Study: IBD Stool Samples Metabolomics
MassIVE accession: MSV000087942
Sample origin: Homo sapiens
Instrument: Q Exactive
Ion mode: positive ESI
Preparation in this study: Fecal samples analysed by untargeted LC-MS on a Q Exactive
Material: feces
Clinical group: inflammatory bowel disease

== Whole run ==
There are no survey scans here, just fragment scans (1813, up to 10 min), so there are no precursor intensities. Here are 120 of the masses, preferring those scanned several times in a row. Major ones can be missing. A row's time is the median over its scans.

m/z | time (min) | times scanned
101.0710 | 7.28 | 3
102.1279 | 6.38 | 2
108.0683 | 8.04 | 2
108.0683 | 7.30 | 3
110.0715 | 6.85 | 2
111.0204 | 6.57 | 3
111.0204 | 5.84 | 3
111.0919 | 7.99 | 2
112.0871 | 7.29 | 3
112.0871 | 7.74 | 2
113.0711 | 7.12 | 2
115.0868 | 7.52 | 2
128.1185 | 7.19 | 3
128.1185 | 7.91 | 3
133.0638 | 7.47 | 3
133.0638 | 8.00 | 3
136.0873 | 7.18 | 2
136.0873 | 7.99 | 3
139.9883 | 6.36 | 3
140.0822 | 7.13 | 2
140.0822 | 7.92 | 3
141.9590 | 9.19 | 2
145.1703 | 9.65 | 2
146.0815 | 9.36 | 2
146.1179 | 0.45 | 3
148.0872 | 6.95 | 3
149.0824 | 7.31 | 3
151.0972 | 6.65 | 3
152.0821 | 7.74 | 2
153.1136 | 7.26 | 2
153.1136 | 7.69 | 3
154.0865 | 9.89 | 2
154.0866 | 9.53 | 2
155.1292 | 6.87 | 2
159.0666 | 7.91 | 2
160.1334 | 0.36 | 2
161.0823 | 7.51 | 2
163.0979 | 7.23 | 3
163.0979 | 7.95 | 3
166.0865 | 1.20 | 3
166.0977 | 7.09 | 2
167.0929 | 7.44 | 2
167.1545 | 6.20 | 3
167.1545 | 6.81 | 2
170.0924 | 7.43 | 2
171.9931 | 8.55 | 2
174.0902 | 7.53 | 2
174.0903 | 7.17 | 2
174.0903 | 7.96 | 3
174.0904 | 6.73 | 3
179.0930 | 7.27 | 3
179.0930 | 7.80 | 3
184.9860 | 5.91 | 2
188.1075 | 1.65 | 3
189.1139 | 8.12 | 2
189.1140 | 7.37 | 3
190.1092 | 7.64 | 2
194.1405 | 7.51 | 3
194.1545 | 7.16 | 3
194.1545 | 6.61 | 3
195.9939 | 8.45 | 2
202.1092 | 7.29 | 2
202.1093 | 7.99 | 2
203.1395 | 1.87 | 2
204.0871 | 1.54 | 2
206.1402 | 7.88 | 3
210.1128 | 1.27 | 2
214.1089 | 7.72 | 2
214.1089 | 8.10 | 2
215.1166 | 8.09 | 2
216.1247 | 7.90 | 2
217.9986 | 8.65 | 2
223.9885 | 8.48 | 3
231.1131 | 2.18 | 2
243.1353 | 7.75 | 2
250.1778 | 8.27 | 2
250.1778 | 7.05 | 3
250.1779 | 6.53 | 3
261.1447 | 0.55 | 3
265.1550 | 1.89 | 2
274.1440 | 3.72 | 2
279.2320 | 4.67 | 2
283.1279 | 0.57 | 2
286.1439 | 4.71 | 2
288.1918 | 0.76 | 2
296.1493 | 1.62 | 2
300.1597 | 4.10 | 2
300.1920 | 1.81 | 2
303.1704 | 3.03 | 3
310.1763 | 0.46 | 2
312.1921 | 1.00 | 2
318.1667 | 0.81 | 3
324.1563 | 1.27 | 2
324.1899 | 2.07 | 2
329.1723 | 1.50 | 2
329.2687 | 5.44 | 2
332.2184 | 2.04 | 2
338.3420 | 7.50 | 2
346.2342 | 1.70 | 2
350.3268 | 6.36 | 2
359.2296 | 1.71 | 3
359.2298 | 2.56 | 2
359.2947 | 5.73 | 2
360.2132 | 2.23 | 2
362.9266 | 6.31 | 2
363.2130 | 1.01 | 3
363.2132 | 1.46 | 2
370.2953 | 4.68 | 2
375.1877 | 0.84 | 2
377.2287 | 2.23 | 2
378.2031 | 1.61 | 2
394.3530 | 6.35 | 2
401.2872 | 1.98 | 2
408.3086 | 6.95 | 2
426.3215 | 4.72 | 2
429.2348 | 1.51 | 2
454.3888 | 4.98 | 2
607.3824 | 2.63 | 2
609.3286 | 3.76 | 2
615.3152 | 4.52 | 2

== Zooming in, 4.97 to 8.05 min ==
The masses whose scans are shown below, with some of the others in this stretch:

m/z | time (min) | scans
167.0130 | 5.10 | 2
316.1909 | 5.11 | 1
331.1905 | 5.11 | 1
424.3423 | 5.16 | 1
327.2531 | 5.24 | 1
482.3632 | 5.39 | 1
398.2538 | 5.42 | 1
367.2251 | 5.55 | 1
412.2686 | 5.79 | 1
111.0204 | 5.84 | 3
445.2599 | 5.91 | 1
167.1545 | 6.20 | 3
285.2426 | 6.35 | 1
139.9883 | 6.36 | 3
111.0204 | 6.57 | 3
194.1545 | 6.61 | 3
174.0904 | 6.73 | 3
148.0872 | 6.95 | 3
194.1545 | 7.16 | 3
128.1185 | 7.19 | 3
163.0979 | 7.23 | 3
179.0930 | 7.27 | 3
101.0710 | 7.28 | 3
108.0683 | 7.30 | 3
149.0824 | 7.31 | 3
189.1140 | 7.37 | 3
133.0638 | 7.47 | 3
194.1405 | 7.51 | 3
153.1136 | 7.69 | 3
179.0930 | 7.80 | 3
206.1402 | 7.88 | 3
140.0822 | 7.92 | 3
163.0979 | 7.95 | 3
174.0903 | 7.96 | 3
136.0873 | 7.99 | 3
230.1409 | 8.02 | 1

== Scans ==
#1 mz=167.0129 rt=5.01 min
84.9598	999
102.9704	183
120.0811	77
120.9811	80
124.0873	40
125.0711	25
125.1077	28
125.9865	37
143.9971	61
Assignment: Reads as inorganic or metal-containing ion. Confidence 0.80.

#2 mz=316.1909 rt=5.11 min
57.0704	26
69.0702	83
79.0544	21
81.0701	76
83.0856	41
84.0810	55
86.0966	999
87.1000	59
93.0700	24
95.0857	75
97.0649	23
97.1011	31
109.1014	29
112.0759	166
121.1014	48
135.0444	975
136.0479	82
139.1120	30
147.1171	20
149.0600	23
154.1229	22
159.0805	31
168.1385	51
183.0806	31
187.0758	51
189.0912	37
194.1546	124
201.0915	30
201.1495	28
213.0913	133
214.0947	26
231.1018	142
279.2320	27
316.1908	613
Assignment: C19H25NO3, [M+H]+: piperettine or an isomer (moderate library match). C(CCC=Cc1ccc2c(c1)OCO2)CC(=O)N1CCCCC1. Class: Benzodioxoles.
Peak assignments:
316.1908 C19H26NO3+ (precursor)
231.1018 C14H15O3+ (loss of C5H11N)
213.0913 C14H13O2+ (loss of C5H13NO)
194.1546 C12H20NO+ (loss of C7H6O2)
189.0912 C12H13O2+ (loss of C7H13NO)
187.0758 C12H11O2+ (loss of C7H15NO)
135.0444 C8H7O2+ (loss of C11H19NO)
112.0759 C6H10NO+
86.0966 C5H12N+
84.0810 C5H10N+
81.0701 C6H9+

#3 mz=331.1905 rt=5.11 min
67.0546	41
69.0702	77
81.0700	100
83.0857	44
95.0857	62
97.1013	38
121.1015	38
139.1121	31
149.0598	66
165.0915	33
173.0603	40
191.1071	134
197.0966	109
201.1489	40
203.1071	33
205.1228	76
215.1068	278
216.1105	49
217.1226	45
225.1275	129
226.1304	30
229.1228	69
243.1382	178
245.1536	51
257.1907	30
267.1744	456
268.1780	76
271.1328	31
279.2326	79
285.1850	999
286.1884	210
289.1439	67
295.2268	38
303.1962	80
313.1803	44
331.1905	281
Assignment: Formula C20H26O4, ion [M+H]+. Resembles carnosol (CC(C)c1cc2c(c(O)c1O)C13CCCC(C)(C)C1CC2OC3=O) but not peak for peak; possibly an isomer. Compound class: Lipids and lipid-like molecules / Prenol lipids.
Peak assignments:
331.1905 C20H27O4+ (precursor)
313.1803 C20H25O3+ (loss of H2O)
303.1962 C19H27O3+ (loss of CO)
289.1439 C17H21O4+ (loss of C3H6)
285.1850 C19H25O2+ (loss of CH2O2)
271.1328 C17H19O3+ (loss of C3H8O)
267.1744 C19H23O+ (loss of CH2O2 + H2O)
257.1907 C18H25O+ (loss of C2H2O3)
245.1536 C16H21O2+ (loss of C4H6O2)
243.1382 C16H19O2+ (loss of C4H8O2)
229.1228 C15H17O2+ (loss of C5H10O2)
225.1275 C16H17O+ (loss of C4H10O3)
217.1226 C14H17O2+ (loss of C6H10O2)
215.1068 C14H15O2+ (loss of C6H12O2)
205.1228 C13H17O2+ (loss of C7H10O2)
203.1071 C13H15O2+ (loss of C7H12O2)
197.0966 C14H13O+ (loss of C6H14O3)
191.1071 C12H15O2+ (loss of C8H12O2)
173.0603 C11H9O2+ (loss of C9H18O2)
165.0915 C10H13O2+ (loss of C10H14O2)

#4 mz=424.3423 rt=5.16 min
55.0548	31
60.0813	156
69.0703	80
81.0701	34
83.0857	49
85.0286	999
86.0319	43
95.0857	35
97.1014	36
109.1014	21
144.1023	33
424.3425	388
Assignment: The ion is C25H46NO4+. Confidence 1.00. Class: Fatty Acyls.
Peak assignments:
424.3425 C25H46NO4+ (precursor)
85.0286 C4H5O2+
83.0857 C6H11+
69.0703 C5H9+
60.0813 C3H10N+

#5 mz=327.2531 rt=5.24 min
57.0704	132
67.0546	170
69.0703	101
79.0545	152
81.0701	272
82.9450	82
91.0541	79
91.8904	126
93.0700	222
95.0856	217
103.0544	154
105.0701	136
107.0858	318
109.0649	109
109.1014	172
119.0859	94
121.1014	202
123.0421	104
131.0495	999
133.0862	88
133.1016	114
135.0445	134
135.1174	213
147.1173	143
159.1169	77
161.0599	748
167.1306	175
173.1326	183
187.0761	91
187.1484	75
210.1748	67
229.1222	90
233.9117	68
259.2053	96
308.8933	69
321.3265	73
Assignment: Likely formula C19H34O4 ([M+H]+, ion C19H35O4+). Confidence 0.71.
Peak assignments:
259.2053 C18H27O+
173.1326 C13H17+
159.1169 C12H15+
147.1173 C11H15+
135.1174 C10H15+ (loss of C9H20O4)
135.0445 C8H7O2+
133.1016 C10H13+
131.0495 C9H7O+
121.1014 C9H13+
119.0859 C9H11+
109.1014 C8H13+
109.0649 C7H9O+
107.0858 C8H11+
105.0701 C8H9+
103.0544 C8H7+
95.0856 C7H11+
93.0700 C7H9+
91.0541 C7H7+
81.0701 C6H9+
79.0545 C6H7+
69.0703 C5H9+
67.0546 C5H7+
57.0704 C4H9+

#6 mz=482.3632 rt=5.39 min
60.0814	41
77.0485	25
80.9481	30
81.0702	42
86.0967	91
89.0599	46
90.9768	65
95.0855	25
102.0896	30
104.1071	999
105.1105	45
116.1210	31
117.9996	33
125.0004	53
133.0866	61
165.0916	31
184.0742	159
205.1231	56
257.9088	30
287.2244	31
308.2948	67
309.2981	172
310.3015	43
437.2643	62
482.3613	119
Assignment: Likely formula C24H52NO6P ([M+H]+, ion C24H53NO6P+). Confidence 0.95. Class: Glycerophospholipids.
Peak assignments:
482.3613 C24H53NO6P+ (precursor)
205.1231 C13H17O2+
184.0742 C5H15NO4P+
125.0004 C2H6O4P+
104.1071 C5H14NO+
86.0967 C5H12N+
81.0702 C6H9+
60.0814 C3H10N+

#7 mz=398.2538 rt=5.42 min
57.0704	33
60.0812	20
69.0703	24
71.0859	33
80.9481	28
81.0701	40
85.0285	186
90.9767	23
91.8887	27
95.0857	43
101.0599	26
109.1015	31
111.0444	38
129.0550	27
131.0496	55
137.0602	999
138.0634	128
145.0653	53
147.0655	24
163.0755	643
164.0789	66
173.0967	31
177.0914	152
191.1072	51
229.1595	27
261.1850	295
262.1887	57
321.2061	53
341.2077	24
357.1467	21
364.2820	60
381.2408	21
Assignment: [M+NH4]+ of C21H32O6; a weak lead is Diacetoxy-6-gingerdiol, CCCCCC(CC(CCc1ccc(O)c(OC)c1)OC(C)=O)OC(C)=O or something close to it. Confidence 0.62.
Peak assignments:
321.2061 C19H29O4+ (loss of C2H7NO2)
261.1850 C17H25O2+ (loss of C4H11NO4)
191.1072 C12H15O2+
177.0914 C11H13O2+
163.0755 C10H11O2+
145.0653 C10H9O+
137.0602 C8H9O2+
131.0496 C9H7O+
95.0857 C7H11+
85.0285 C4H5O2+

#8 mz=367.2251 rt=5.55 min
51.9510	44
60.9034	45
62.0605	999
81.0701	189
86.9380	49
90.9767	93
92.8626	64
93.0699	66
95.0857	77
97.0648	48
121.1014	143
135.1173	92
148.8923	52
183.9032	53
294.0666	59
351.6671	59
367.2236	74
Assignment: The ion is C19H36KO4+. This ion alone may not settle the call. Some main peaks are unassigned, so the spectrum may be mixed.

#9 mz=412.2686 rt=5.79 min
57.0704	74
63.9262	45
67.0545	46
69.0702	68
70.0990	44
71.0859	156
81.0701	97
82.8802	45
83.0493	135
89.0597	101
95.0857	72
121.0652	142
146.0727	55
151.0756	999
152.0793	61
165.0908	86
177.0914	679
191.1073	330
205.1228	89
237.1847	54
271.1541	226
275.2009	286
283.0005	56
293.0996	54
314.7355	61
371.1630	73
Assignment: [M+NH4]+ of C22H34O6; probably CCCCCC(CC(CCc1ccc(OC)c(OC)c1)OC(C)=O)OC(C)=O or a near isomer. Confidence 0.72.
Peak assignments:
275.2009 C18H27O2+ (loss of C4H11NO4)
271.1541 C14H23O5+ (loss of C8H15NO)
237.1847 C15H25O2+ (loss of C7H13NO4)
205.1228 C13H17O2+
191.1073 C12H15O2+
177.0914 C11H13O2+
165.0908 C10H13O2+
151.0756 C9H11O2+
121.0652 C8H9O+
95.0857 C7H11+
83.0493 C5H7O+
81.0701 C6H9+
71.0859 C5H11+
69.0702 C5H9+
67.0545 C5H7+
57.0704 C4H9+

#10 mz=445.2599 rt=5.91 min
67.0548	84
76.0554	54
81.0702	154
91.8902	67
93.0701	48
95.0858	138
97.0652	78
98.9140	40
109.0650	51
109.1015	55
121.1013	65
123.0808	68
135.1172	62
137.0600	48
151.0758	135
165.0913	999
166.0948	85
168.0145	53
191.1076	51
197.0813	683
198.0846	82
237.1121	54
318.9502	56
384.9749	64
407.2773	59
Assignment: The ion is C26H37O6+. Confidence 0.98.
Peak assignments:
237.1121 C13H17O4+
197.0813 C10H13O4+
191.1076 C12H15O2+
165.0913 C10H13O2+
151.0758 C9H11O2+
137.0600 C8H9O2+
135.1172 C10H15+
123.0808 C8H11O+
121.1013 C9H13+
109.1015 C8H13+
109.0650 C7H9O+
97.0652 C6H9O+
95.0858 C7H11+
93.0701 C7H9+
81.0702 C6H9+
67.0548 C5H7+

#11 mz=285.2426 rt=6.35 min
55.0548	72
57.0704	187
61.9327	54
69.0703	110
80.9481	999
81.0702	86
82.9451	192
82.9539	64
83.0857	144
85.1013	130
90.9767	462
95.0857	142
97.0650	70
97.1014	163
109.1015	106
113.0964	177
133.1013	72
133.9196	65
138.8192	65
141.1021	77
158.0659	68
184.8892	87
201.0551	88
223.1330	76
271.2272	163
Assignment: The ion is C17H33O3+. Some main peaks are unassigned, so the spectrum may be mixed.

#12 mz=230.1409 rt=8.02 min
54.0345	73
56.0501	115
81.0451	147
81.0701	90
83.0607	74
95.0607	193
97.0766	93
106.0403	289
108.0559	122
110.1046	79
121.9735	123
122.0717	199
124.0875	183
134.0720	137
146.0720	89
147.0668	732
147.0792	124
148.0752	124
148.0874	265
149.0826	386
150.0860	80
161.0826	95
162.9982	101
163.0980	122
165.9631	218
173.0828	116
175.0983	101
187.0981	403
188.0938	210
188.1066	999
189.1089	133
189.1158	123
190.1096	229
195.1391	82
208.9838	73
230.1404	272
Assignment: Best ion formula, uncertain: C12H16N5+. A better scan would help confirm this. Confidence 0.73.
Peak assignments:
230.1404 C12H16N5+ (precursor)
188.1066 C10H12N4+•
188.0938 C9H10N5+ (loss of C3H6)
187.0981 C10H11N4+ (loss of C2H5N)
175.0983 C9H11N4+ (loss of C3H5N)
173.0828 C9H9N4+ (loss of C3H7N)
163.0980 C8H11N4+ (loss of C4H5N)
161.0826 C8H9N4+ (loss of C4H7N)
149.0826 C7H9N4+ (loss of C5H7N)
148.0874 C8H10N3+ (loss of C4H6N2)
148.0752 C7H8N4+•
147.0792 C8H9N3+•
147.0668 C7H7N4+ (loss of C5H9N)
146.0720 C8H8N3+ (loss of C4H8N2)
134.0720 C7H8N3+ (loss of C5H8N2)
124.0875 C6H10N3+ (loss of C6H6N2)
122.0717 C6H8N3+ (loss of C6H8N2)
108.0559 C5H6N3+ (loss of C7H10N2)
106.0403 C5H4N3+ (loss of C7H12N2)
97.0766 C5H9N2+ (loss of C7H7N3)
95.0607 C5H7N2+ (loss of C7H9N3)
83.0607 C4H7N2+ (loss of C8H9N3)
81.0701 C6H9+ (loss of C6H7N5)
81.0451 C4H5N2+ (loss of C8H11N3)
56.0501 C3H6N+ (loss of C9H10N4)
54.0345 C3H4N+ (loss of C9H12N4)

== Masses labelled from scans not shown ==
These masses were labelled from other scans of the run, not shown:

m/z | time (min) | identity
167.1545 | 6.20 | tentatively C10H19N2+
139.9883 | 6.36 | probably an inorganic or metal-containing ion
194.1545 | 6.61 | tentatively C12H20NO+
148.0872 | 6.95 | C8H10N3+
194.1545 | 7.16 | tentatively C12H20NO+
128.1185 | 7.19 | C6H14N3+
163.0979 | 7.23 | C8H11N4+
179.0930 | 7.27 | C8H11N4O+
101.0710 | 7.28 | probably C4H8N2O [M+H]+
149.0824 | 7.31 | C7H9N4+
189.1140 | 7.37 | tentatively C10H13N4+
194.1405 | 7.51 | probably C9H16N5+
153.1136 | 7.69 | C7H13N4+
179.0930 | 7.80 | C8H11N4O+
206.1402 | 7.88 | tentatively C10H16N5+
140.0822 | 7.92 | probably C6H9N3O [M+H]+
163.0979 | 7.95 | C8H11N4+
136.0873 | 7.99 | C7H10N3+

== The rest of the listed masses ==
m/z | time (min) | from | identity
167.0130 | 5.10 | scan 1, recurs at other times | probably an inorganic or metal-containing ion (perhaps background, or a peak's tail)
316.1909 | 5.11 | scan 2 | tentatively piperettine or an isomer, C19H25NO3 [M+H]+
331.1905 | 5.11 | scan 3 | tentatively carnosol or an isomer, C20H26O4 [M+H]+
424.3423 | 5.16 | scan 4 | C25H46NO4+
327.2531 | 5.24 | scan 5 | probably C19H34O4 [M+H]+
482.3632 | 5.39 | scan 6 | probably C24H52NO6P [M+H]+
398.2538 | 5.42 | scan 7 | tentatively Diacetoxy-6-gingerdiol or an isomer, C21H32O6 [M+NH4]+
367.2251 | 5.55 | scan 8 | probably C19H36KO4+ (the spectrum may be mixed)
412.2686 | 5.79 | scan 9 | likely CCCCCC(CC(CCc1ccc(OC)c(OC)c1)OC(C)=O)OC(C)=O or an isomer, C22H34O6 [M+NH4]+
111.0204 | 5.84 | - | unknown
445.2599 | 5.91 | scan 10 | C26H37O6+
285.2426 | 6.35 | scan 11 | probably C17H33O3+ (the spectrum may be mixed)
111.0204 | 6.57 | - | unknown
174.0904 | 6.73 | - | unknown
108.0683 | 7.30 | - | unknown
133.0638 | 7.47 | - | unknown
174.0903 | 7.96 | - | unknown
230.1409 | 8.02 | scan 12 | tentatively C12H16N5+